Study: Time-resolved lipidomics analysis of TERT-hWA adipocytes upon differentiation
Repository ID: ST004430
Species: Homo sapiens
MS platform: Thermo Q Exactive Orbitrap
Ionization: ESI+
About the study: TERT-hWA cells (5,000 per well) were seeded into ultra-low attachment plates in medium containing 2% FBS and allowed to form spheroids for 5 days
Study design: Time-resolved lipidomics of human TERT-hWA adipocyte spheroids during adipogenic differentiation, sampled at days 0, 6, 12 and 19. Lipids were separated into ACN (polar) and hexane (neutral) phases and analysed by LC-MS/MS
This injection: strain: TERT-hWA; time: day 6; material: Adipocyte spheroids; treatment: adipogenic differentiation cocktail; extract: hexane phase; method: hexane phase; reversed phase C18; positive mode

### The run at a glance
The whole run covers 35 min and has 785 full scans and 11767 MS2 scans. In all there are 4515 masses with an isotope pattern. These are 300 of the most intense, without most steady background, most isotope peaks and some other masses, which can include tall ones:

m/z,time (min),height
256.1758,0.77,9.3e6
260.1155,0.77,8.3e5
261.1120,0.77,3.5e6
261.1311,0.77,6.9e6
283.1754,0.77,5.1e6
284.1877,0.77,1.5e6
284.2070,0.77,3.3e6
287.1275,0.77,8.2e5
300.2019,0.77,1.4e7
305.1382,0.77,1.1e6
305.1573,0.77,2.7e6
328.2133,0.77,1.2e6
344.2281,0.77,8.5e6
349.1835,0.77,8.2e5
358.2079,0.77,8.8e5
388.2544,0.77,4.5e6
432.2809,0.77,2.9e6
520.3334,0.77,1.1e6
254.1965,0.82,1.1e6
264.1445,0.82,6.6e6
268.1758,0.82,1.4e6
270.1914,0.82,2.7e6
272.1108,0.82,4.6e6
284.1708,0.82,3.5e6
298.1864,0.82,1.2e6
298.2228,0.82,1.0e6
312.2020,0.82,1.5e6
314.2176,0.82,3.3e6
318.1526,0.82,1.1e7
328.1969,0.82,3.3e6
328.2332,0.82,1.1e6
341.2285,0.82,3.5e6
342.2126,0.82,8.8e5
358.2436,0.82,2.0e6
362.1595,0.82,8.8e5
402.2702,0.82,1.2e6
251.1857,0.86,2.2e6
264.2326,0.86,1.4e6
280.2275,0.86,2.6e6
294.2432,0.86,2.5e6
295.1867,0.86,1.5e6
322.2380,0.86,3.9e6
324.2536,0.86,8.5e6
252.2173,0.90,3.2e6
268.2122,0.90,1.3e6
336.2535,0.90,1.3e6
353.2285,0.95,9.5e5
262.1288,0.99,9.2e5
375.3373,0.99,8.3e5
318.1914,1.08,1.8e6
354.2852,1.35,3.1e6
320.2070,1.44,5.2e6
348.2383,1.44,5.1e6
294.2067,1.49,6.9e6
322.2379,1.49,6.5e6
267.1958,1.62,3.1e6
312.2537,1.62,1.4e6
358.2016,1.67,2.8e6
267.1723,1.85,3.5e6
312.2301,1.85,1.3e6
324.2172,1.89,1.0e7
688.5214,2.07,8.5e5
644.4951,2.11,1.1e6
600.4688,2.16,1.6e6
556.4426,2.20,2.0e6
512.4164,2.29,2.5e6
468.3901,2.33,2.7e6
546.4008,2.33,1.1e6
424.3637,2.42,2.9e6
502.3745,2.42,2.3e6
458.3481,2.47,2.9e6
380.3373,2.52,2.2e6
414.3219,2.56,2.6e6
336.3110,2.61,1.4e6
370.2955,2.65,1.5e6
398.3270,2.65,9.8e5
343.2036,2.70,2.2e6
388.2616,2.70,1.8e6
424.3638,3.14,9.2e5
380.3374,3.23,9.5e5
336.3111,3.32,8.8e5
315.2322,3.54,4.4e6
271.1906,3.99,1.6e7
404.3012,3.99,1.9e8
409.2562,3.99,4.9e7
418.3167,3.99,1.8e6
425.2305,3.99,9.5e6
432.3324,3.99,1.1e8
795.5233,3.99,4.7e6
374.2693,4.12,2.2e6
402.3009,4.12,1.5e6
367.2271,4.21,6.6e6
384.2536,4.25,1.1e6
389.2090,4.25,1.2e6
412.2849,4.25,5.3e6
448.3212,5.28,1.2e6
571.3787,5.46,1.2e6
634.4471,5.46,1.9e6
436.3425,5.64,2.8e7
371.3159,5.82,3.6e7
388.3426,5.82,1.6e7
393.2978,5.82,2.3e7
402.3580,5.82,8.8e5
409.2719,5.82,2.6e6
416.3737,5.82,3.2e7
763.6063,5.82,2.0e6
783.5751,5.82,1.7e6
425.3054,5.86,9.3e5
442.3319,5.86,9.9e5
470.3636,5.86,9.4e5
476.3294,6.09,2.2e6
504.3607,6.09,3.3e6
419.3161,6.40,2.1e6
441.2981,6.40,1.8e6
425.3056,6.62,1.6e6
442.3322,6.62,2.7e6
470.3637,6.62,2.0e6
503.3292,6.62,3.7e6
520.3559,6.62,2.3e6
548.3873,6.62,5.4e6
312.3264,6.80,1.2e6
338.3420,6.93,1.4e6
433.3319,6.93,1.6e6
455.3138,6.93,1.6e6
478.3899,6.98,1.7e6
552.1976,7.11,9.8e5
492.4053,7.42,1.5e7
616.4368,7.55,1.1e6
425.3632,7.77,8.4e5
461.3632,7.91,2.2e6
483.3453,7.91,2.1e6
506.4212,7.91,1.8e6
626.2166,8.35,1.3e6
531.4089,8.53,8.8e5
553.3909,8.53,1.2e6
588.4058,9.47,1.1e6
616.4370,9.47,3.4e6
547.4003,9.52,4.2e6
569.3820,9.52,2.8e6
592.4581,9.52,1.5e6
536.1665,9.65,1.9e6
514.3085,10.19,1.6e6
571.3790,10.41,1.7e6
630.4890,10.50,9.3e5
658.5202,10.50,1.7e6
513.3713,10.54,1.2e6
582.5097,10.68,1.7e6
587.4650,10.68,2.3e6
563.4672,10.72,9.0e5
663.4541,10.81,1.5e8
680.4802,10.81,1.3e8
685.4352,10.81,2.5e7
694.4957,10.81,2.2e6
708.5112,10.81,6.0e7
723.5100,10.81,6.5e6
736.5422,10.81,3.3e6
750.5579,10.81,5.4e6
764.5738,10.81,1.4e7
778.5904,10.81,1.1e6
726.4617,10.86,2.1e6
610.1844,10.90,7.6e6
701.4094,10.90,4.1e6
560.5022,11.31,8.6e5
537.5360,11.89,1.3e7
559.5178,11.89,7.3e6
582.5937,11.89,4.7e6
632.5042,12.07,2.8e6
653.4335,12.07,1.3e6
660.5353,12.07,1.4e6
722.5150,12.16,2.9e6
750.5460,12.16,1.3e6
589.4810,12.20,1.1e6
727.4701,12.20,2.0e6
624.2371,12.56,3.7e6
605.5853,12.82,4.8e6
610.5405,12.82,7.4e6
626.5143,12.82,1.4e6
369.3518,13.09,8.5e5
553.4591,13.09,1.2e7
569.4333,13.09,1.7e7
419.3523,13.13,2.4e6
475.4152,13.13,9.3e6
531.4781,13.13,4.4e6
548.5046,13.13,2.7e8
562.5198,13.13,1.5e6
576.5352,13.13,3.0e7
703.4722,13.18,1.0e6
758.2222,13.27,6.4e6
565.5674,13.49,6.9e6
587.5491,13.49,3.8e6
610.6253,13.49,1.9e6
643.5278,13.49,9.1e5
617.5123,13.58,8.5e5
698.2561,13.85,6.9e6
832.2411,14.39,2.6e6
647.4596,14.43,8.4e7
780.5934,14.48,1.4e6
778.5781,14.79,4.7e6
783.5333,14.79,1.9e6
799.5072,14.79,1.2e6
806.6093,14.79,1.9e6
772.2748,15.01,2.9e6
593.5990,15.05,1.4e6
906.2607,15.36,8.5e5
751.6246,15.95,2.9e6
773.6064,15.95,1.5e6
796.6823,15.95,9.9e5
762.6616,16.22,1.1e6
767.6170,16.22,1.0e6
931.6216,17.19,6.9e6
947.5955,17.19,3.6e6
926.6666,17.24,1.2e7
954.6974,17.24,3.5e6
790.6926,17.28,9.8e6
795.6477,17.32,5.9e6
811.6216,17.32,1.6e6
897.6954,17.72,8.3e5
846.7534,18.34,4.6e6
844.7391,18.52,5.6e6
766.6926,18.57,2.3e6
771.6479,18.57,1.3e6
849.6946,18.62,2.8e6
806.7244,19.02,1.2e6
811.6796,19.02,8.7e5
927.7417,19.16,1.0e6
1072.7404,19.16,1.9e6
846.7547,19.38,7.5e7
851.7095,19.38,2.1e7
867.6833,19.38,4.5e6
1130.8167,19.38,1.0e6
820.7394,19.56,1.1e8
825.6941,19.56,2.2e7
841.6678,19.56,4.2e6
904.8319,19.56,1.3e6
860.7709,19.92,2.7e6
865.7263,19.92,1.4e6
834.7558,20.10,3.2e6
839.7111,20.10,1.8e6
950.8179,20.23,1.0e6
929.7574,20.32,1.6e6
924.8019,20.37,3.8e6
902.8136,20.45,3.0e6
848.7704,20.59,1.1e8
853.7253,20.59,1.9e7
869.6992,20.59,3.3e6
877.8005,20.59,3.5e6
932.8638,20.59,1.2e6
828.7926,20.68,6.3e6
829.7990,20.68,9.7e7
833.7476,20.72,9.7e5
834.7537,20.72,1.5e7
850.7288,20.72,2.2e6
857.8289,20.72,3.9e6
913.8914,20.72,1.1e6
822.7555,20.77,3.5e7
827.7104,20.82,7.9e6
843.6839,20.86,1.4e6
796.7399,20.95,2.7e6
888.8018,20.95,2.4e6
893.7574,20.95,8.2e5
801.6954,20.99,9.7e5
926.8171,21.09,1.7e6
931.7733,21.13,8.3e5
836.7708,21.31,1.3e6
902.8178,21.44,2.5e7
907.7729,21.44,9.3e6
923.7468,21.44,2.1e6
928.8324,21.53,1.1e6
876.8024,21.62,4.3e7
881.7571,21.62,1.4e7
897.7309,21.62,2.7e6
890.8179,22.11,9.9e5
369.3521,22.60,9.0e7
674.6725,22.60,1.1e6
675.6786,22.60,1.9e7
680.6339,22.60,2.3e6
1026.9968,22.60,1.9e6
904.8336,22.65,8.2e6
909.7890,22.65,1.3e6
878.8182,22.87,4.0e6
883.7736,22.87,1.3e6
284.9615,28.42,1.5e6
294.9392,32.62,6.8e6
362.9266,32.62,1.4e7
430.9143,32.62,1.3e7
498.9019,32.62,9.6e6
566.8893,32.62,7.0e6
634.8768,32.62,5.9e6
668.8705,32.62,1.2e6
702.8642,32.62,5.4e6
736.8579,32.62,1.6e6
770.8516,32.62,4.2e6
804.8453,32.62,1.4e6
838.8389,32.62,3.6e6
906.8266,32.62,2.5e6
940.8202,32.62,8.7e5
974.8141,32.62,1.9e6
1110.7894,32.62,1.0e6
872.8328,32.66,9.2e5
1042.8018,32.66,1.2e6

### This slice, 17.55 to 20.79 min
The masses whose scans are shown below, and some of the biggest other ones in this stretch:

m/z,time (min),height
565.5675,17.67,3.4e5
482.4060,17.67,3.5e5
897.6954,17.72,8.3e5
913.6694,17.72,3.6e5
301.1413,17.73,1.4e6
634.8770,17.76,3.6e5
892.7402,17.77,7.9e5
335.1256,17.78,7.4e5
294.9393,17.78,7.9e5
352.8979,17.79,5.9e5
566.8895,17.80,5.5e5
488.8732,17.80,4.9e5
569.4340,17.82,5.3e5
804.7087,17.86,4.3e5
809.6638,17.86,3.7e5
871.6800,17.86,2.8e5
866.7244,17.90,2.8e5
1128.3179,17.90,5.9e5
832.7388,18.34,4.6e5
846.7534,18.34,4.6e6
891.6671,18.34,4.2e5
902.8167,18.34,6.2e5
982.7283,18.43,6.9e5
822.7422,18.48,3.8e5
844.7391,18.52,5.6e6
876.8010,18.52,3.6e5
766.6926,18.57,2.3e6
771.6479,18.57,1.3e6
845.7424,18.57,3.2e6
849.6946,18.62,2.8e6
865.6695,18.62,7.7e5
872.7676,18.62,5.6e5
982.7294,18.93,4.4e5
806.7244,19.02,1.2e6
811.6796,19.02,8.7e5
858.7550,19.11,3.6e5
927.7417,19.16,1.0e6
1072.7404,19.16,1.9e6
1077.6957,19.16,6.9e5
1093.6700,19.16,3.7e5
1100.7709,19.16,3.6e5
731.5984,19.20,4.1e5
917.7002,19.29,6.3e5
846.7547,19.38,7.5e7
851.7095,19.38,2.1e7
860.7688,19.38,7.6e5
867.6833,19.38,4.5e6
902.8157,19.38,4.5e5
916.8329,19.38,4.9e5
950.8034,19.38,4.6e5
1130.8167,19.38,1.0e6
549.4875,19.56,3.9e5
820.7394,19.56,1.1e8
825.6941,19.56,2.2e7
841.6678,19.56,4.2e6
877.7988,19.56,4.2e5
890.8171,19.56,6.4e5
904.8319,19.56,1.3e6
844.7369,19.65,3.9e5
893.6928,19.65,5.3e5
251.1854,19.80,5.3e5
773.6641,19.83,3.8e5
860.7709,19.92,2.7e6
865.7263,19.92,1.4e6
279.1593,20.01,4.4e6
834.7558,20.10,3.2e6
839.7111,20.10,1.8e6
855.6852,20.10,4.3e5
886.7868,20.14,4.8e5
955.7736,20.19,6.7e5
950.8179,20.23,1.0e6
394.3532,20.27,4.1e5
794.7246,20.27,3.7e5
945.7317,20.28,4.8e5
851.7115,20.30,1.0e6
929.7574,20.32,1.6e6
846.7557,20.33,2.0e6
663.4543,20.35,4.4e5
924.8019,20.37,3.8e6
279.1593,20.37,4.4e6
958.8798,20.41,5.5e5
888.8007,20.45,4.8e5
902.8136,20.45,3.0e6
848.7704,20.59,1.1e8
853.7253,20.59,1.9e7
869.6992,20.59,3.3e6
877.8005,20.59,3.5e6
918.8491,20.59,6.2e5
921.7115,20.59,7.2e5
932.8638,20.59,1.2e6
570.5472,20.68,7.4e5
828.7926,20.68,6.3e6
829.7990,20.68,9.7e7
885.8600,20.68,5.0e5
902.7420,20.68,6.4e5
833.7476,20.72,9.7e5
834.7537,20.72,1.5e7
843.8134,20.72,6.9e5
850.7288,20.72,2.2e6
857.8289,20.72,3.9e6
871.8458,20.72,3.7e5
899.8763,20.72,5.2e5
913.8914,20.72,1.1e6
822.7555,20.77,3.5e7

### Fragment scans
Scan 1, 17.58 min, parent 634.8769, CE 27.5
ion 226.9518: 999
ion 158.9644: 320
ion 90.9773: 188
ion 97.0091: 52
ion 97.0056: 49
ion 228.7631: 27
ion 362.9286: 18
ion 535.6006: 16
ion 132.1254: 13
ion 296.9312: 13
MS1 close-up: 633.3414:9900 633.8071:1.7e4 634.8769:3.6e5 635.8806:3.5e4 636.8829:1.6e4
Reads as salt cluster ion.

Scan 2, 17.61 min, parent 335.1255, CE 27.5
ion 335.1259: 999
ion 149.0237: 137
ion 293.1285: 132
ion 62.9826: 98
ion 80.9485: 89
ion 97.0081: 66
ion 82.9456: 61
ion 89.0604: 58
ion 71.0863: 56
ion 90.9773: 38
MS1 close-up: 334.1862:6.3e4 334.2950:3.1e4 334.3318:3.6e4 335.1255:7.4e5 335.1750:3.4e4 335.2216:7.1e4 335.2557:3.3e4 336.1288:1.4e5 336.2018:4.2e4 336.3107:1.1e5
Ion formula C19H20NaO4+; adduct and structure open. This ion alone may not settle the call.

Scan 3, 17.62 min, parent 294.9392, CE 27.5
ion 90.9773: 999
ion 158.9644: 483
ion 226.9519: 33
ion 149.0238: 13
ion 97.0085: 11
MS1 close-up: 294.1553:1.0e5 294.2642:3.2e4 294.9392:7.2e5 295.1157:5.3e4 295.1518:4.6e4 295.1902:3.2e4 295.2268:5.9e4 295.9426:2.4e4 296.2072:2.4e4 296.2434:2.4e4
Reads as salt cluster ion.

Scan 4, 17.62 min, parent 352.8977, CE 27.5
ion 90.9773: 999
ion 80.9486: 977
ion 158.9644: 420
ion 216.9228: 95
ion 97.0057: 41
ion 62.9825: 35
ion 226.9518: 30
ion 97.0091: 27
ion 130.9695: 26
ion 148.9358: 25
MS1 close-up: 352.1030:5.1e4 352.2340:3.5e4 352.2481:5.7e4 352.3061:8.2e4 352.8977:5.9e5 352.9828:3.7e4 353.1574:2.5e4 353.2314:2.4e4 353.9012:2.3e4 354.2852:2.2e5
Reads as inorganic or metal-containing ion.

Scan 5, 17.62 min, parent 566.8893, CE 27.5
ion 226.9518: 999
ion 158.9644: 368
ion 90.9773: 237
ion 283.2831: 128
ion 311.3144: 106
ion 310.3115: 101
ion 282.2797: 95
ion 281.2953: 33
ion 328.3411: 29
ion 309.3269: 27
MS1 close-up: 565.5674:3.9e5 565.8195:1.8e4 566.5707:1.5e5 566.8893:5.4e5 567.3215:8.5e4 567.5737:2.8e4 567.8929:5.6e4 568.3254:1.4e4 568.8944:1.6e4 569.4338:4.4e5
Reads as salt cluster ion.

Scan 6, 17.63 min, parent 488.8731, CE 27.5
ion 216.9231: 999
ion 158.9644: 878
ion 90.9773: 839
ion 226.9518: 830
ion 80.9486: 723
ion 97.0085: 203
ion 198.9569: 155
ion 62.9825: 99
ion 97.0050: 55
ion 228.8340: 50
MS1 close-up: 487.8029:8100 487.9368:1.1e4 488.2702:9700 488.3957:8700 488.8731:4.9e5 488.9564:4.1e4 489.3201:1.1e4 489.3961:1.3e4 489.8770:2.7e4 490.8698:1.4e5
Reads as inorganic or metal-containing ion.

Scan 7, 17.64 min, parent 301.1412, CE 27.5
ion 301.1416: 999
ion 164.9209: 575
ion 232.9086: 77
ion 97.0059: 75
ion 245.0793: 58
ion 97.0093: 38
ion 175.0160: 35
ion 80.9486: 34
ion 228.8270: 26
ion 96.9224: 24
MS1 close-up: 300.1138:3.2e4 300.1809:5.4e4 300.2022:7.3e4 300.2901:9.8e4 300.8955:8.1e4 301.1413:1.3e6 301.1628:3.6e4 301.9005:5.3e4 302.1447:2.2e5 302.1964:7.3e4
Ion formula probably C16H22NaO4+. This scan alone may not settle the call.

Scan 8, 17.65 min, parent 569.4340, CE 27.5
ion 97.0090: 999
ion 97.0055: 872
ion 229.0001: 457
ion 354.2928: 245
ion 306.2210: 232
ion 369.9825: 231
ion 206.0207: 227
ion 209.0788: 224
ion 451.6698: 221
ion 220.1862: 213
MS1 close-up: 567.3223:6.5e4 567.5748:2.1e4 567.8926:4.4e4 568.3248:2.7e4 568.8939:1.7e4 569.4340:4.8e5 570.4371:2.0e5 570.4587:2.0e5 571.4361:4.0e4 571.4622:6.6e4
Ion formula C35H62KO3+; adduct and structure open. This ion alone may not settle the call. Some main peaks are unassigned, so the spectrum may be mixed.

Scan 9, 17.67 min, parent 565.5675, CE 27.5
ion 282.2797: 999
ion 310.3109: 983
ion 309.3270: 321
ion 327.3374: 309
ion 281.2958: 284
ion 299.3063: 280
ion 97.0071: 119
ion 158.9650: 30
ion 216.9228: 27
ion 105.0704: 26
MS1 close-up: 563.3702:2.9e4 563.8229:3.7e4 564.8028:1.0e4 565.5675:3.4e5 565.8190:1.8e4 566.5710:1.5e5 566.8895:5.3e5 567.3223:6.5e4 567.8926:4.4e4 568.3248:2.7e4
Likely N-[2-(hexadecanoylamino)ethyl]octadecanamide, CCCCCCCCCCCCCCCCCC(=O)NCCNC(=O)CCCCCCCCCCCCCCC or a close isomer (C36H72N2O2, [M+H]+).
Peaks: 281.2958 C18H37N2+; 282.2797 C18H36NO+; 299.3063 C18H39N2O+; 309.3270 C20H41N2+; 310.3109 C20H40NO+; 327.3374 C20H43N2O+

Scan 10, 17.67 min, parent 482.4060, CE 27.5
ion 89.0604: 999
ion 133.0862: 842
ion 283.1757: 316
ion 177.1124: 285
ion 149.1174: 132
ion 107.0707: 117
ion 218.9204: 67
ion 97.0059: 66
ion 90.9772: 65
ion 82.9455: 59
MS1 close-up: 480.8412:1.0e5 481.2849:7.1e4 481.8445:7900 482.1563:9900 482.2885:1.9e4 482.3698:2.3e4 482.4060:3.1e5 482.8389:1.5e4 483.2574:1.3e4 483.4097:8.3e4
Ion C25H56NO7+, likely [M+NH4]+ of C25H52O7; structure open.
Peaks: 107.0707 C4H11O3+; 149.1174 C7H17O3+; 283.1757 C12H27O7+
Possible structures for C25H52O7 [M+NH4]+ (probability): CCCCCCCCCCCCCOCCOCCOCCOCCOCCOCCO: 27%; CCCCCCCCCCCC(C)OCCOCCOCCOCCOCCOCCO (in silico): 8%; something else: 65%

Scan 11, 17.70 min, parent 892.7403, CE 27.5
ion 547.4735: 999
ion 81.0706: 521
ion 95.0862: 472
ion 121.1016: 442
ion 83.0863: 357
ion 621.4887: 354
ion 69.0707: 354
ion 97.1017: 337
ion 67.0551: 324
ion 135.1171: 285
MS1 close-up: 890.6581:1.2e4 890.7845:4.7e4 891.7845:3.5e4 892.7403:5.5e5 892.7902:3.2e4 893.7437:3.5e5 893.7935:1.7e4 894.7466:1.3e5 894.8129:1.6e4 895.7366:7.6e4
Lipid: TG 54:8 (C57H94O6, [M+NH4]+).
Peaks: 67.0551 C5H7+; 69.0707 C5H9+; 81.0706 C6H9+; 83.0863 C6H11+; 95.0862 C7H11+; 97.1017 C7H13+; 121.1016 C9H13+; 135.1171 C10H15+; 547.4735 C35H63O4+; 621.4887 C41H65O4+

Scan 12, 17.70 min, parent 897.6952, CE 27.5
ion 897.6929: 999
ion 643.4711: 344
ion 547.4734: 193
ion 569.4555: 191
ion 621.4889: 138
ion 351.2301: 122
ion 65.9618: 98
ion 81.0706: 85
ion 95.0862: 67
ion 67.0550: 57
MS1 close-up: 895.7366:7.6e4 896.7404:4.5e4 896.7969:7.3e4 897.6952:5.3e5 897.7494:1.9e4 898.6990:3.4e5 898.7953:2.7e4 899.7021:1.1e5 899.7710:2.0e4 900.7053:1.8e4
Elutes with scan 11, and together they fit one molecule, C57H94O6, as [M+NH4]+ there and [M+Na]+ here. So this ion is probably C57H94NaO6+.
Peaks: 67.0550 C5H7+; 81.0706 C6H9+; 95.0862 C7H11+; 351.2301 C22H32NaO2+; 547.4734 C35H63O4+; 569.4555 C35H62NaO4+; 643.4711 C41H64NaO4+; 897.6929 C57H94NaO6+ precursor

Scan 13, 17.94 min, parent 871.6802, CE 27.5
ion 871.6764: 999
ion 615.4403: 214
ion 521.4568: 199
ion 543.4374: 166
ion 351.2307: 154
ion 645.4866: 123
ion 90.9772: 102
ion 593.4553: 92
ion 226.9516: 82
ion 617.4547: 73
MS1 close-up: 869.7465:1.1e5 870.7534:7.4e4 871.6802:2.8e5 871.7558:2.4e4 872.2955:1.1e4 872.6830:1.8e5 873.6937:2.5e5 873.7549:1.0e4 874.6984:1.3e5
Ion C55H92NaO6+, likely [M+Na]+ of C55H92O6; structure open.
Peaks: 351.2307 C22H32NaO2+; 593.4553 C37H62NaO4+; 615.4403 C39H60NaO4+; 617.4547 C39H62NaO4+; 645.4866 C41H66NaO4+; 871.6764 C55H92NaO6+ precursor

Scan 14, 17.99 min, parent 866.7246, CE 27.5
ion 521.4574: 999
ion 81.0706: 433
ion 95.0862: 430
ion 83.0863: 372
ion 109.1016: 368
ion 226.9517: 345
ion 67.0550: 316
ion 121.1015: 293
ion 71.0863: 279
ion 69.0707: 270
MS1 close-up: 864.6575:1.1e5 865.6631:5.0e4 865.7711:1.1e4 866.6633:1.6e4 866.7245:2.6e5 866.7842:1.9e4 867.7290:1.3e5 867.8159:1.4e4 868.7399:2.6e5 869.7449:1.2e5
Appears at about the same time as scan 13, and together they fit one molecule, C55H92O6, as [M+Na]+ there and [M+NH4]+ here. So this ion is probably C55H96NO6+.
Peaks: 67.0550 C5H7+; 69.0707 C5H9+; 71.0863 C5H11+; 81.0706 C6H9+; 83.0863 C6H11+; 95.0862 C7H11+; 109.1016 C8H13+; 121.1015 C9H13+; 521.4574 C33H61O4+

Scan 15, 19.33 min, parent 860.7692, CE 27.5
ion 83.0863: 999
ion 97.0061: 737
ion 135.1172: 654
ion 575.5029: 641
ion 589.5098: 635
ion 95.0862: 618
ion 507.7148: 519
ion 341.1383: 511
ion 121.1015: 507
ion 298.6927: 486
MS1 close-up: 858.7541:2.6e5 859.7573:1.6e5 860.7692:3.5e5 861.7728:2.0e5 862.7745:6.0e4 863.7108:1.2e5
Precursor ion composition C54H102NO6+; no structure assigned.
Peaks: 83.0863 C6H11+; 95.0862 C7H11+; 121.1015 C9H13+; 135.1172 C10H15+; 589.5098 C37H67NO4+•

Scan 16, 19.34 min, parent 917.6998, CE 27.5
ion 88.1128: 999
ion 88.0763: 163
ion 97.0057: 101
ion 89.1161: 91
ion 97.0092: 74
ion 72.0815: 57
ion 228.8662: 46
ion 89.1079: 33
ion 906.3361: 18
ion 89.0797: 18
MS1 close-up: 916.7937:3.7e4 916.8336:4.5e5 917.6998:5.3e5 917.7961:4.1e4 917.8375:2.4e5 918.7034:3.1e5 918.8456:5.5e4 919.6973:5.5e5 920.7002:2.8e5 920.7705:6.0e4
Ion formula C57H98KO6+; adduct and structure open. This ion alone may not settle the call. Some main peaks are unassigned, so the spectrum may be mixed.

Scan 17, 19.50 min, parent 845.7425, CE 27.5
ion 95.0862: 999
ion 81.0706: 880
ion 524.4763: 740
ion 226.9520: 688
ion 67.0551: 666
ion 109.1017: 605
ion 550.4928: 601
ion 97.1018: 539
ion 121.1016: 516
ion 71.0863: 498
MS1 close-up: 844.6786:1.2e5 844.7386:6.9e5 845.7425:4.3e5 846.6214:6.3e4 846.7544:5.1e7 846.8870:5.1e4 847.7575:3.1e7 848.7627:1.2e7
Ion formula probably C53H98NO6+.

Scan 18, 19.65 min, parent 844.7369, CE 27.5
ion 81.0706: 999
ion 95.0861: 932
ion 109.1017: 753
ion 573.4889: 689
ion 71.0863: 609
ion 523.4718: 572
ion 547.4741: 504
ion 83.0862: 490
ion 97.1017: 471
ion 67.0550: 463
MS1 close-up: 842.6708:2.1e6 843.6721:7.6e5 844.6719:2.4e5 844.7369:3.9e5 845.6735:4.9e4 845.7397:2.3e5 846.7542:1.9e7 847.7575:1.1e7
Lipid: TG 50:4 (C53H94O6, [M+NH4]+). Only the total of carbons and double bonds is known.
Peaks: 67.0550 C5H7+; 71.0863 C5H11+; 81.0706 C6H9+; 83.0862 C6H11+; 95.0861 C7H11+; 97.1017 C7H13+; 109.1017 C8H13+; 547.4741 C35H63O4+; 573.4889 C37H65O4+

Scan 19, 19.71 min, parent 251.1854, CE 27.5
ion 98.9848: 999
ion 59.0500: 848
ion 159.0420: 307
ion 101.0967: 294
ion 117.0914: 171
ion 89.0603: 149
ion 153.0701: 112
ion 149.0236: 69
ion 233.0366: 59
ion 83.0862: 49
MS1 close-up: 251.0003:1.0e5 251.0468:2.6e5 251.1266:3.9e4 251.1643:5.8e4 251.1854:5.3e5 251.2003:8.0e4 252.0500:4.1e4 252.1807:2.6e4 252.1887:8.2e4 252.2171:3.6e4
Ion C12H27O5+, likely [M+H]+ of C12H26O5; structure open. Class: Organooxygen compounds. The spectrum may be mixed.
Peaks: 59.0500 C3H7O+; 83.0862 C6H11+; 89.0603 C4H9O2+; 101.0967 C6H13O+; 117.0914 C6H13O2+
Possible structures for C12H26O5 [M+H]+ (probability): Tetrapropylene glycol, CC(O)COC(C)COC(C)COC(C)CO: 31%; 1-[2-[2-(2-hydroxypropoxy)propoxy]propoxy]propan-2-ol, CC(O)COCC(C)OCC(C)OCC(C)O: 6%; 3-[3-[3-(3-hydroxypropoxy)propoxy]propoxy]propan-1-ol, OCCCOCCCOCCCOCCCO: 5%; CC(O)COC(C)COCC(C)OCC(C)O: 3%; something else: 55%

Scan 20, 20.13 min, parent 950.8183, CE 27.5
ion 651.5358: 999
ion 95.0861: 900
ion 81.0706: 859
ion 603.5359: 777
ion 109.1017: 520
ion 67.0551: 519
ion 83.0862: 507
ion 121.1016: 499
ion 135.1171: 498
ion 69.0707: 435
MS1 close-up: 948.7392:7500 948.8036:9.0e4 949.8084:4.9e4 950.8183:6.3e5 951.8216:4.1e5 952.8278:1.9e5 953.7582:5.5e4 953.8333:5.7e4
Level 3: TG 58:7 | C61H104O6 | [M+NH4]+. Sum composition; the individual chains are not resolved.
Peaks: 67.0551 C5H7+; 69.0707 C5H9+; 81.0706 C6H9+; 83.0862 C6H11+; 95.0861 C7H11+; 109.1017 C8H13+; 121.1016 C9H13+; 135.1171 C10H15+; 603.5359 C39H71O4+; 651.5358 C43H71O4+

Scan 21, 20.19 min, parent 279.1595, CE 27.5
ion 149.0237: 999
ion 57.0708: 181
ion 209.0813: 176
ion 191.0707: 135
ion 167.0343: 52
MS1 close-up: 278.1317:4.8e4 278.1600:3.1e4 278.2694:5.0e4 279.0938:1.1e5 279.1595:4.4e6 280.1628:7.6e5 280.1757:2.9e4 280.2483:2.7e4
Ion C16H23O4+, likely [M+H]+ of C16H22O4; structure open.
Peaks: 57.0708 C4H9+; 149.0237 C8H5O3+; 167.0343 C8H7O4+; 191.0707 C11H11O3+ (C5H12O lost); 209.0813 C11H13O4+ (C5H10 lost)
Possible structures for C16H22O4 [M+H]+ (probability): 2-O-pentan-2-yl 1-O-propyl benzene-1,2-dicarboxylate, CCCOC(=O)c1ccccc1C(=O)OC(C)CCC: 6%; Dibutyl phthalate, CCCCOC(=O)c1ccccc1C(=O)OCCCC: 4%; Diisobutyl phthalate, CC(C)COC(=O)c1ccccc1C(=O)OCC(C)C: 3%; something else: 87%

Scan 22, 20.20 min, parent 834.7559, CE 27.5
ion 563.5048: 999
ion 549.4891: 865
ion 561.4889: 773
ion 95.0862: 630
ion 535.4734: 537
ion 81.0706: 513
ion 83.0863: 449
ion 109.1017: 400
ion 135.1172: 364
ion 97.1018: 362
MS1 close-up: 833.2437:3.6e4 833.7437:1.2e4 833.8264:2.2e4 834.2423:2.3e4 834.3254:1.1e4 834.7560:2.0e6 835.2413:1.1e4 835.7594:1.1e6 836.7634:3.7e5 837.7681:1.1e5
triacylglycerol; TG 49:2; C52H96O6; [M+NH4]+. Sum composition; the individual chains are not resolved.
Peaks: 81.0706 C6H9+; 83.0863 C6H11+; 95.0862 C7H11+; 97.1018 C7H13+; 109.1017 C8H13+; 135.1172 C10H15+; 535.4734 C34H63O4+; 549.4891 C35H65O4+; 561.4889 C36H65O4+; 563.5048 C36H67O4+

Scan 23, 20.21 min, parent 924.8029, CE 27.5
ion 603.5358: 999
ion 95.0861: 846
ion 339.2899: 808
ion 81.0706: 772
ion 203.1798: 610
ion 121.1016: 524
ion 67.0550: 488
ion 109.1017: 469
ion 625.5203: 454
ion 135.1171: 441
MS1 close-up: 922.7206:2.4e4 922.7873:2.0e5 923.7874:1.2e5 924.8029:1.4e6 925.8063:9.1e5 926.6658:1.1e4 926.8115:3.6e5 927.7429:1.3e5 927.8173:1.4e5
[M+NH4]+ of TG 56:6, C59H102O6 (rule-based lipid annotation).
Peaks: 67.0550 C5H7+; 81.0706 C6H9+; 95.0861 C7H11+; 109.1017 C8H13+; 121.1016 C9H13+; 135.1171 C10H15+; 203.1798 C15H23+; 339.2899 C21H39O3+; 603.5358 C39H71O4+; 625.5203 C41H69O4+

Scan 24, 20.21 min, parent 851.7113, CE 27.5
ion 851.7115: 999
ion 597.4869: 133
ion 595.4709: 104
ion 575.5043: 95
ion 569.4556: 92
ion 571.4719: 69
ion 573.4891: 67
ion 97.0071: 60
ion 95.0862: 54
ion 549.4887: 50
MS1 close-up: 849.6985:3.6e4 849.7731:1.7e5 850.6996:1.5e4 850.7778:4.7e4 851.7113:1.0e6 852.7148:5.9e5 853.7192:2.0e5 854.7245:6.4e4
Ion C53H96NaO6+, likely [M+Na]+ of C53H96O6; structure open. Class: Glycerolipids.
Peaks: 95.0862 C7H11+; 569.4556 C35H62NaO4+; 571.4719 C35H64NaO4+; 573.4891 C37H65O4+; 595.4709 C37H64NaO4+; 597.4869 C37H66NaO4+; 851.7115 C53H96NaO6+ precursor

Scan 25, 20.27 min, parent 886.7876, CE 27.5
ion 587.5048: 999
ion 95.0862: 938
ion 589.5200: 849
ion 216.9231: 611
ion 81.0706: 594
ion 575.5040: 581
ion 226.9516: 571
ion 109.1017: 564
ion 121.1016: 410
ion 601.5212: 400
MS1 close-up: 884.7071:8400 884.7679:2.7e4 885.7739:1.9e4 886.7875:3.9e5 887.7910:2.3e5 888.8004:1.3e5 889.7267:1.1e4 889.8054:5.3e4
Level 3: TG 53:4 | C56H100O6 | [M+NH4]+.
Peaks: 81.0706 C6H9+; 95.0862 C7H11+; 109.1017 C8H13+; 121.1016 C9H13+; 575.5040 C37H67O4+; 587.5048 C38H67O4+; 589.5200 C38H69O4+; 601.5212 C39H69O4+

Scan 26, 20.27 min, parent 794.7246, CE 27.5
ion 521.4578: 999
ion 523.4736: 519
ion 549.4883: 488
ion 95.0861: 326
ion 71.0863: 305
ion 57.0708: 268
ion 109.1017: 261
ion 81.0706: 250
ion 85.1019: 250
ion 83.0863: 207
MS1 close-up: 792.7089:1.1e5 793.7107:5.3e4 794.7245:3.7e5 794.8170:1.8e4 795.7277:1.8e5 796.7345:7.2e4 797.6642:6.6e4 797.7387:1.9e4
[M+NH4]+ of TG 46:1, C49H92O6 (rule-based lipid annotation).
Peaks: 57.0708 C4H9+; 71.0863 C5H11+; 81.0706 C6H9+; 83.0863 C6H11+; 85.1019 C6H13+; 95.0861 C7H11+; 109.1017 C8H13+; 521.4578 C33H61O4+; 523.4736 C33H63O4+; 549.4883 C35H65O4+

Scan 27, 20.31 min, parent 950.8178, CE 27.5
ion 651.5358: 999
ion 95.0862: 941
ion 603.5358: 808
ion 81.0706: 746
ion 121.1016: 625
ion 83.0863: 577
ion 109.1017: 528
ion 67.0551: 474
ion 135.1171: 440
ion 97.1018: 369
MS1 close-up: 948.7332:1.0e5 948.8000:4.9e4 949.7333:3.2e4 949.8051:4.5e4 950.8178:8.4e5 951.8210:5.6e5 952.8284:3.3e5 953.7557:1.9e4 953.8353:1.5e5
triacylglycerol; TG 58:7; C61H104O6; [M+NH4]+.
Peaks: 67.0551 C5H7+; 81.0706 C6H9+; 83.0863 C6H11+; 95.0862 C7H11+; 97.1018 C7H13+; 109.1017 C8H13+; 121.1016 C9H13+; 135.1171 C10H15+; 603.5358 C39H71O4+; 651.5358 C43H71O4+

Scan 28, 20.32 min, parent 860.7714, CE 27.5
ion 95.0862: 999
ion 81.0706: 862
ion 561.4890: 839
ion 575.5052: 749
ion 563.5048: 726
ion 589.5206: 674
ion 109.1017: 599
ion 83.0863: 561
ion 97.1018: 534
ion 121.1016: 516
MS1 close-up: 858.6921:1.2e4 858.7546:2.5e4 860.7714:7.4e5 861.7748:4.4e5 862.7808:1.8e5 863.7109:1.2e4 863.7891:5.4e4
triacylglycerol; TG 51:3; C54H98O6; [M+NH4]+. Only the total of carbons and double bonds is known.
Peaks: 81.0706 C6H9+; 83.0863 C6H11+; 95.0862 C7H11+; 97.1018 C7H13+; 109.1017 C8H13+; 121.1016 C9H13+; 561.4890 C36H65O4+; 563.5048 C36H67O4+; 575.5052 C37H67O4+; 589.5206 C38H69O4+

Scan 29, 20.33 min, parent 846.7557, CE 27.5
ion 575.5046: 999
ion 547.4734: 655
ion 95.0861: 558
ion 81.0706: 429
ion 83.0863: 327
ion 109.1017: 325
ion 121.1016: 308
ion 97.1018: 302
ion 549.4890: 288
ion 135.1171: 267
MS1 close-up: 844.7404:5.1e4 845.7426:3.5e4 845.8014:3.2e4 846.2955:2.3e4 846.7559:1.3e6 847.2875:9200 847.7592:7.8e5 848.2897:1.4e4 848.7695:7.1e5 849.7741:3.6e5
triacylglycerol; TG 50:3; C53H96O6; [M+NH4]+.
Peaks: 81.0706 C6H9+; 83.0863 C6H11+; 95.0861 C7H11+; 97.1018 C7H13+; 109.1017 C8H13+; 121.1016 C9H13+; 135.1171 C10H15+; 547.4734 C35H63O4+; 549.4890 C35H65O4+; 575.5046 C37H67O4+

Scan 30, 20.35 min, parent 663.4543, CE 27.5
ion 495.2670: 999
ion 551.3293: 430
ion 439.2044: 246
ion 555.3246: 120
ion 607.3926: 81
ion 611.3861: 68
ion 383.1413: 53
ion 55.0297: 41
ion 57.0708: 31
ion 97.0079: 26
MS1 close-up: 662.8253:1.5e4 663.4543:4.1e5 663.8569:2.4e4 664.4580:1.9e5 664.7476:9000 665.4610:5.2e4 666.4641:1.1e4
[M+H]+ of Tris(2,4-di-tert-butylphenyl)phosphate (C42H63O4P); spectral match. CC(C)(C)c1ccc(OP(=O)(Oc2ccc(C(C)(C)C)cc2C(C)(C)C)Oc2ccc(C(C)(C)C)cc2C(C)(C)C)c(C(C)(C)C)c1 Stereochemistry is not determined.
Peaks: 383.1413 C22H24O4P+; 439.2044 C26H32O4P+; 495.2670 C30H40O4P+; 551.3293 C34H48O4P+; 607.3926 C38H56O4P+ (C4H8 lost)

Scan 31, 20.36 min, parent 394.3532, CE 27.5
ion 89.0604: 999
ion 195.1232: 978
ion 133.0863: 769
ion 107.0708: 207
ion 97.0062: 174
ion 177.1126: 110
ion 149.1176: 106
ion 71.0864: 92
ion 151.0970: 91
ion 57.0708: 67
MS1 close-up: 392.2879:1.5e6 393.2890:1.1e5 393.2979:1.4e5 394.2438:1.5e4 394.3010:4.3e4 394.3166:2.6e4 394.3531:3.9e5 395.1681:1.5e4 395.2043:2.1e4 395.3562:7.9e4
Ion C21H48NO5+, likely [M+NH4]+ of C21H44O5; structure open. Class: Organooxygen compounds.
Peaks: 57.0708 C4H9+; 71.0864 C5H11+; 107.0708 C4H11O3+; 149.1176 C7H17O3+; 151.0970 C6H15O4+; 195.1232 C8H19O5+
Possible structures for C21H44O5 [M+NH4]+ (probability): 2-[2-[2-(2-tridecoxyethoxy)ethoxy]ethoxy]ethanol, CCCCCCCCCCCCCOCCOCCOCCOCCO: 13%; 2-[2-[2-(2-tridecan-7-yloxyethoxy)ethoxy]ethoxy]ethanol, CCCCCCC(CCCCCC)OCCOCCOCCOCCO: 6%; CCCCCCCCCCCC(C)OCCOCCOCCOCCO (in silico): 4%; something else: 77%

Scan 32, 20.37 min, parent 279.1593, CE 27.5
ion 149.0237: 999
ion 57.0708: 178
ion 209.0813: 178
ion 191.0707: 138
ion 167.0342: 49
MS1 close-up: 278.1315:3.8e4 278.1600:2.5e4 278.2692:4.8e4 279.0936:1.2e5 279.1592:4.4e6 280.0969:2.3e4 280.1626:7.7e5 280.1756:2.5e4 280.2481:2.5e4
Ion C16H23O4+, likely [M+H]+ of C16H22O4; structure open. Class: Benzene and substituted derivatives.
Peaks: 57.0708 C4H9+; 149.0237 C8H5O3+; 167.0342 C8H7O4+; 191.0707 C11H11O3+ (C5H12O lost); 209.0813 C11H13O4+ (C5H10 lost)
Possible structures for C16H22O4 [M+H]+ (probability): 2-O-pentan-2-yl 1-O-propyl benzene-1,2-dicarboxylate, CCCOC(=O)c1ccccc1C(=O)OC(C)CCC: 6%; Dibutyl phthalate, CCCCOC(=O)c1ccccc1C(=O)OCCCC: 4%; Diisobutyl phthalate, CC(C)COC(=O)c1ccccc1C(=O)OCC(C)C: 3%; something else: 87%

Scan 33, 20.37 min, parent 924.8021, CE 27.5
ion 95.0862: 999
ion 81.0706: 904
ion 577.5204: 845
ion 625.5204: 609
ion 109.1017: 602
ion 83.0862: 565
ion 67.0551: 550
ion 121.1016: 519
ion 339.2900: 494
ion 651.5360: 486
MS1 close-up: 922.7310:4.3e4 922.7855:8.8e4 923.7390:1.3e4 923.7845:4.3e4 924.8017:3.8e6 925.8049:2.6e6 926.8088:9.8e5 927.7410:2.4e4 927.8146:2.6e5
Lipid: TG 56:6 (C59H102O6, [M+NH4]+).
Peaks: 67.0551 C5H7+; 81.0706 C6H9+; 83.0862 C6H11+; 95.0862 C7H11+; 109.1017 C8H13+; 121.1016 C9H13+; 339.2900 C21H39O3+; 577.5204 C37H69O4+; 625.5204 C41H69O4+; 651.5360 C43H71O4+

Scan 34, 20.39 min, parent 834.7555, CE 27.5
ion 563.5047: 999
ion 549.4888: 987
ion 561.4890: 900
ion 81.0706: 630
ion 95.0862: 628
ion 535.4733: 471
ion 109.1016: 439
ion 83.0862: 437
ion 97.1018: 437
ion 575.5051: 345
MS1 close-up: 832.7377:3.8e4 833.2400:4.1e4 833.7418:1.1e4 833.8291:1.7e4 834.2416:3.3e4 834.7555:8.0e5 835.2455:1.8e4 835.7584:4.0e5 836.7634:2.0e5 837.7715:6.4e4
triacylglycerol; TG 49:2; C52H96O6; [M+NH4]+. Only the total of carbons and double bonds is known.
Peaks: 81.0706 C6H9+; 83.0862 C6H11+; 95.0862 C7H11+; 97.1018 C7H13+; 109.1016 C8H13+; 535.4733 C34H63O4+; 549.4888 C35H65O4+; 561.4890 C36H65O4+; 563.5047 C36H67O4+; 575.5051 C37H67O4+

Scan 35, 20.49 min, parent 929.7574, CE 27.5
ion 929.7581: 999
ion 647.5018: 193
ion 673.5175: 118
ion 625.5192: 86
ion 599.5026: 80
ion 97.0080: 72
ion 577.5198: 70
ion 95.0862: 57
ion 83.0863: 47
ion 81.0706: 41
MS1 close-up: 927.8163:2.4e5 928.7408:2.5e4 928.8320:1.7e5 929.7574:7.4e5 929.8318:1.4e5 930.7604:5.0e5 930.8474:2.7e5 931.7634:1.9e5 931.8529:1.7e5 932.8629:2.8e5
This mass peaks at the same time as that of scan 23, and the two masses fit one molecule, C59H102O6, as [M+NH4]+ there and [M+Na]+ here. The ion is then C59H102NaO6+.
Peaks: 81.0706 C6H9+; 83.0863 C6H11+; 95.0862 C7H11+; 599.5026 C37H68NaO4+; 647.5018 C41H68NaO4+; 673.5175 C43H70NaO4+; 929.7581 C59H102NaO6+ precursor

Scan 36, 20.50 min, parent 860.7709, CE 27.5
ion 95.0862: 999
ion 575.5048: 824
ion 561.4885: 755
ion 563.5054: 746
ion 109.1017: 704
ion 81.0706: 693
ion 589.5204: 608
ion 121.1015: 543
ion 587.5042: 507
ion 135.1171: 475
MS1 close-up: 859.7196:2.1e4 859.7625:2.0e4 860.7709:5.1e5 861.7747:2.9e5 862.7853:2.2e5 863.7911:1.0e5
triacylglycerol; TG 51:3; C54H98O6; [M+NH4]+.
Peaks: 81.0706 C6H9+; 95.0862 C7H11+; 109.1017 C8H13+; 121.1015 C9H13+; 135.1171 C10H15+; 561.4885 C36H65O4+; 563.5054 C36H67O4+; 575.5048 C37H67O4+; 587.5042 C38H67O4+; 589.5204 C38H69O4+

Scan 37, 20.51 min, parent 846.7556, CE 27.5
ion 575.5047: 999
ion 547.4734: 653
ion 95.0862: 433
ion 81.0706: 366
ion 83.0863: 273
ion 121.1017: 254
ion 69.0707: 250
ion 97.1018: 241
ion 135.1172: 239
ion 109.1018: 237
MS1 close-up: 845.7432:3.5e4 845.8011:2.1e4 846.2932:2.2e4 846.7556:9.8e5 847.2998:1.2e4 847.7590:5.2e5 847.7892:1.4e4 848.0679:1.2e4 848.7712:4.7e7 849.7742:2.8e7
[M+NH4]+ of TG 50:3, C53H96O6 (rule-based lipid annotation).
Peaks: 69.0707 C5H9+; 81.0706 C6H9+; 83.0863 C6H11+; 95.0862 C7H11+; 97.1018 C7H13+; 109.1018 C8H13+; 121.1017 C9H13+; 135.1172 C10H15+; 547.4734 C35H63O4+; 575.5047 C37H67O4+

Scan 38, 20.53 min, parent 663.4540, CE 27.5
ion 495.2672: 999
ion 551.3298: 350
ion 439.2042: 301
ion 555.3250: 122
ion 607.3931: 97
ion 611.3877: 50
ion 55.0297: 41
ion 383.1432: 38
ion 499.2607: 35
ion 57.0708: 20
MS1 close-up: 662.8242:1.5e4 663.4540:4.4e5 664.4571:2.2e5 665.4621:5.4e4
Tris(2,4-di-tert-butylphenyl)phosphate, C42H63O4P, [M+H]+, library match (level 2). SMILES CC(C)(C)c1ccc(OP(=O)(Oc2ccc(C(C)(C)C)cc2C(C)(C)C)Oc2ccc(C(C)(C)C)cc2C(C)(C)C)c(C(C)(C)C)c1.
Peaks: 439.2042 C26H32O4P+; 495.2672 C30H40O4P+; 551.3298 C34H48O4P+; 607.3931 C38H56O4P+ (C4H8 lost)

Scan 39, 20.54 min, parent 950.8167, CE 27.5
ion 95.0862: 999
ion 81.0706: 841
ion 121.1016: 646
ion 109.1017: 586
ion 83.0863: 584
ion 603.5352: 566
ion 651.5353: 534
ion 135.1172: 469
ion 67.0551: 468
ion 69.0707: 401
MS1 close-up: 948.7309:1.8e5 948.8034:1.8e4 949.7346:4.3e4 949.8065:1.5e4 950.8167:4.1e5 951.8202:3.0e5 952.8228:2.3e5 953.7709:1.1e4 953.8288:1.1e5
Ion formula C61H108NO6+; adduct and structure open.
Peaks: 67.0551 C5H7+; 69.0707 C5H9+; 81.0706 C6H9+; 83.0863 C6H11+; 95.0862 C7H11+; 109.1017 C8H13+; 121.1016 C9H13+; 135.1172 C10H15+; 603.5352 C39H71O4+; 651.5353 C43H71O4+

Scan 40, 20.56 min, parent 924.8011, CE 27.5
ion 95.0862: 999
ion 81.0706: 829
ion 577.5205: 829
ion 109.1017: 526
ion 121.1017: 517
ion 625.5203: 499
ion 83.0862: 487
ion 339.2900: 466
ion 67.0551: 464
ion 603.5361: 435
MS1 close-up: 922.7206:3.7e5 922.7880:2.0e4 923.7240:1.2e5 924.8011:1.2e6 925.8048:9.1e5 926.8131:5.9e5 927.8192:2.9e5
Ion formula probably C59H106NO6+.
Peaks: 67.0551 C5H7+; 81.0706 C6H9+; 83.0862 C6H11+; 95.0862 C7H11+; 109.1017 C8H13+; 121.1017 C9H13+; 339.2900 C21H39O3+; 577.5205 C37H69O4+; 603.5361 C39H71O4+; 625.5203 C41H69O4+

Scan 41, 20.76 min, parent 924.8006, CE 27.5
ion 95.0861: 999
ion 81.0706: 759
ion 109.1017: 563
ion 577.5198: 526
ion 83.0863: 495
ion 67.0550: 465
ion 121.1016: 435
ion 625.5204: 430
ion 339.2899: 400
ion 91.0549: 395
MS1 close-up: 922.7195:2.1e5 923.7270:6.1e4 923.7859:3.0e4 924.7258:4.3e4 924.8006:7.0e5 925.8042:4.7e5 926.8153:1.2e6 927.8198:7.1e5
Ion formula probably C59H106NO6+.
Peaks: 67.0550 C5H7+; 81.0706 C6H9+; 83.0863 C6H11+; 91.0549 C7H7+; 95.0861 C7H11+; 109.1017 C8H13+; 121.1016 C9H13+; 339.2899 C21H39O3+; 577.5198 C37H69O4+; 625.5204 C41H69O4+

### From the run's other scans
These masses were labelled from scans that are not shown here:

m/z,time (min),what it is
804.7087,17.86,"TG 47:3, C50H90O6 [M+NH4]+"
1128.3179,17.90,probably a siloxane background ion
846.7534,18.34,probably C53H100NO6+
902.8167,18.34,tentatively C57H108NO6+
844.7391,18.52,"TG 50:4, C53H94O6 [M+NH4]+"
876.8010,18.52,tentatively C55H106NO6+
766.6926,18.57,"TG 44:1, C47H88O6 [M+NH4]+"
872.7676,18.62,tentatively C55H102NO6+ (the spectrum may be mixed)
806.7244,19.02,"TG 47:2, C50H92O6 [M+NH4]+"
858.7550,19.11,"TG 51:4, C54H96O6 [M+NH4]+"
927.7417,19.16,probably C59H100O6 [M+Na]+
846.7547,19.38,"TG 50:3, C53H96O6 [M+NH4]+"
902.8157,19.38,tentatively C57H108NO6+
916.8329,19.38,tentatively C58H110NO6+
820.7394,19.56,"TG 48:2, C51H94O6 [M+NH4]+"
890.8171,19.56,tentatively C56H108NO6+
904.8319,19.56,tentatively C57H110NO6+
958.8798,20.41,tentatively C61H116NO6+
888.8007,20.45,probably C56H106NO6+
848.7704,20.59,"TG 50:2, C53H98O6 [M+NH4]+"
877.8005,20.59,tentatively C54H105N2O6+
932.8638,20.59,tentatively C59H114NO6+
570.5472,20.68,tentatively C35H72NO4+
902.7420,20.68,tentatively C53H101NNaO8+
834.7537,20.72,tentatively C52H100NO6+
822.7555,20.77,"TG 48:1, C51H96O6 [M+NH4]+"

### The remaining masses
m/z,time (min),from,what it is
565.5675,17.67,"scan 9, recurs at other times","likely N-[2-(hexadecanoylamino)ethyl]octadecanamide or an isomer, C36H72N2O2 [M+H]+, usually a lab contaminant (perhaps background, or a peak's tail)"
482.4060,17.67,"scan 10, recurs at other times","probably C25H52O7 [M+NH4]+ (perhaps background, or a peak's tail)"
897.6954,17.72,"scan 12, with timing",probably [M+Na]+ of the molecule that gives 892.7402 (TG 54:8)
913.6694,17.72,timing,probably [M+K]+ of the molecule that gives 892.7402 (TG 54:8)
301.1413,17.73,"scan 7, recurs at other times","tentatively C16H22NaO4+ (perhaps background, or a peak's tail)"
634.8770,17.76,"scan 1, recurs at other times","probably a salt cluster ion (perhaps background, or a peak's tail)"
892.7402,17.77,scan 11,"TG 54:8, C57H94O6 [M+NH4]+"
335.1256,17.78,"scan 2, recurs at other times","probably C19H20NaO4+ (perhaps background, or a peak's tail)"
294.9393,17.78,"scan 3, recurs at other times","probably a salt cluster ion (perhaps background, or a peak's tail)"
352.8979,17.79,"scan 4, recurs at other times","probably an inorganic or metal-containing ion (perhaps background, or a peak's tail)"
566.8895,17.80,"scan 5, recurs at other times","probably a salt cluster ion (perhaps background, or a peak's tail)"
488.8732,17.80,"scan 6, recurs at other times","probably an inorganic or metal-containing ion (perhaps background, or a peak's tail)"
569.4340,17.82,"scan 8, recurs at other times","probably C35H62KO3+ (the spectrum may be mixed) (perhaps background, or a peak's tail)"
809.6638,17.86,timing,probably [M+Na]+ of the molecule that gives 804.7087 (TG 47:3)
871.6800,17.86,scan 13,probably C55H92O6 [M+Na]+
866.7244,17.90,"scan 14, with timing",probably [M+NH4]+ of the molecule that gives 871.6800 (C55H92O6)
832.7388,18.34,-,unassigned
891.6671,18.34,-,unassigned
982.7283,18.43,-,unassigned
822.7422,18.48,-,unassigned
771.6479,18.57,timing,probably [M+Na]+ of the molecule that gives 766.6926 (TG 44:1)
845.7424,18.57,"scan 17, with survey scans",probably an isotope peak of 844.7391
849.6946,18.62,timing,probably [M+Na]+ of the molecule that gives 844.7391 (TG 50:4)
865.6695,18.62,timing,probably [M+K]+ of the molecule that gives 844.7391 (TG 50:4)
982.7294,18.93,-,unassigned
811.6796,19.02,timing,probably [M+Na]+ of the molecule that gives 806.7244 (TG 47:2)
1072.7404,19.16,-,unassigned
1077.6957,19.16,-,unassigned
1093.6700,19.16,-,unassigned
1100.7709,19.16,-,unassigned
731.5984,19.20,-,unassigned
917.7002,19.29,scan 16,probably C57H98KO6+ (the spectrum may be mixed)
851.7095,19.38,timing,probably [M+Na]+ of the molecule that gives 846.7547 (TG 50:3)
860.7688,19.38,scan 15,C54H102NO6+
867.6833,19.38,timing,probably [M+K]+ of the molecule that gives 846.7547 (TG 50:3)
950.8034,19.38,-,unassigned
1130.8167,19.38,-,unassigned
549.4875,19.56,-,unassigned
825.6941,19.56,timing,probably [M+Na]+ of the molecule that gives 820.7394 (TG 48:2)
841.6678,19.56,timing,probably [M+K]+ of the molecule that gives 820.7394 (TG 48:2)
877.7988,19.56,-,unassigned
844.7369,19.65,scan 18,"TG 50:4, C53H94O6 [M+NH4]+"
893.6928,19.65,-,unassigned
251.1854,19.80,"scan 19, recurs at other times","probably C12H26O5 [M+H]+ (the spectrum may be mixed) (perhaps background, or a peak's tail)"
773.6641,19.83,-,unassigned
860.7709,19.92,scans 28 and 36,"TG 51:3, C54H98O6 [M+NH4]+"
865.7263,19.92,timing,probably [M+Na]+ of the molecule that gives 860.7709 (TG 51:3)
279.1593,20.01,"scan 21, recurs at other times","probably C16H22O4 [M+H]+ (perhaps background, or a peak's tail)"
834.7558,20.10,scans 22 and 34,"TG 49:2, C52H96O6 [M+NH4]+"
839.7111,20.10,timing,probably [M+Na]+ of the molecule that gives 834.7558 (TG 49:2)
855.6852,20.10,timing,probably [M+K]+ of the molecule that gives 834.7558 (TG 49:2)
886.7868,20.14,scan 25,"TG 53:4, C56H100O6 [M+NH4]+"
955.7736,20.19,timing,probably [M+Na]+ of the molecule that gives 950.8179 (TG 58:7)
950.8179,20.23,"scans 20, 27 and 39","TG 58:7, C61H104O6 [M+NH4]+"
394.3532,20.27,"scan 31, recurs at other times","probably C21H44O5 [M+NH4]+ (perhaps background, or a peak's tail)"
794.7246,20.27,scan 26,"TG 46:1, C49H92O6 [M+NH4]+"
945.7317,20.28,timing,probably [M+K]+ of the molecule that gives 924.8019 (TG 56:6)
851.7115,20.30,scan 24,probably C53H96O6 [M+Na]+
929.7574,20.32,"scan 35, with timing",probably [M+Na]+ of the molecule that gives 924.8019 (TG 56:6)
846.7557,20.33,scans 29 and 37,"TG 50:3, C53H96O6 [M+NH4]+"
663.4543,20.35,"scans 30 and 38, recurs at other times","putatively Tris(2,4-di-tert-butylphenyl)phosphate, C42H63O4P [M+H]+, usually a lab contaminant (perhaps background, or a peak's tail)"
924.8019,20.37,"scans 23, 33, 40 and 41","TG 56:6, C59H102O6 [M+NH4]+"
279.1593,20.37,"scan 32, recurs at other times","probably C16H22O4 [M+H]+ (perhaps background, or a peak's tail)"
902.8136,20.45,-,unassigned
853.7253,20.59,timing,probably [M+Na]+ of the molecule that gives 848.7704 (TG 50:2)
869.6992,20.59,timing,probably [M+K]+ of the molecule that gives 848.7704 (TG 50:2)
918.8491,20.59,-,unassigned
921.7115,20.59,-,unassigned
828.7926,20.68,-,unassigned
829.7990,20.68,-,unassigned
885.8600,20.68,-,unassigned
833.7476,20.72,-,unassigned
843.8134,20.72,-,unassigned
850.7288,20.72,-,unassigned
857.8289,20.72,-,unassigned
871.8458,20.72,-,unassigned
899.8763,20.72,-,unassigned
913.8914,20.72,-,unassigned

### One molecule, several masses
- At 17.77 min, 3 masses probably come from one molecule, TG 54:8 (C57H94O6): 892.7402 [M+NH4]+, 897.6954 [M+Na]+ and 913.6694 [M+K]+.
- At 17.86 min, 2 masses probably come from one molecule, TG 47:3 (C50H90O6): 804.7087 [M+NH4]+ and 809.6638 [M+Na]+.
- At 17.86 min, 2 masses probably come from one molecule, C55H92O6: 871.6800 [M+Na]+ and 866.7244 [M+NH4]+.
- At 18.52 min, 3 masses probably come from one molecule, TG 50:4 (C53H94O6): 844.7391 [M+NH4]+, 849.6946 [M+Na]+ and 865.6695 [M+K]+.
- At 18.57 min, 2 masses probably come from one molecule, TG 44:1 (C47H88O6): 766.6926 [M+NH4]+ and 771.6479 [M+Na]+.
- At 19.02 min, 2 masses probably come from one molecule, TG 47:2 (C50H92O6): 806.7244 [M+NH4]+ and 811.6796 [M+Na]+.
- At 19.38 min, 3 masses probably come from one molecule, TG 50:3 (C53H96O6): 846.7547 [M+NH4]+, 851.7095 [M+Na]+ and 867.6833 [M+K]+.
- At 19.56 min, 3 masses probably come from one molecule, TG 48:2 (C51H94O6): 820.7394 [M+NH4]+, 825.6941 [M+Na]+ and 841.6678 [M+K]+.
- At 19.92 min, 2 masses probably come from one molecule, TG 51:3 (C54H98O6): 860.7709 [M+NH4]+ and 865.7263 [M+Na]+.
- At 20.10 min, 3 masses probably come from one molecule, TG 49:2 (C52H96O6): 834.7558 [M+NH4]+, 839.7111 [M+Na]+ and 855.6852 [M+K]+.
- At 20.23 min, 2 masses probably come from one molecule, TG 58:7 (C61H104O6): 950.8179 [M+NH4]+ and 955.7736 [M+Na]+.
- At 20.37 min, 3 masses probably come from one molecule, TG 56:6 (C59H102O6): 924.8019 [M+NH4]+, 929.7574 [M+Na]+ and 945.7317 [M+K]+.
- At 20.59 min, 3 masses probably come from one molecule, TG 50:2 (C53H98O6): 848.7704 [M+NH4]+, 853.7253 [M+Na]+ and 869.6992 [M+K]+.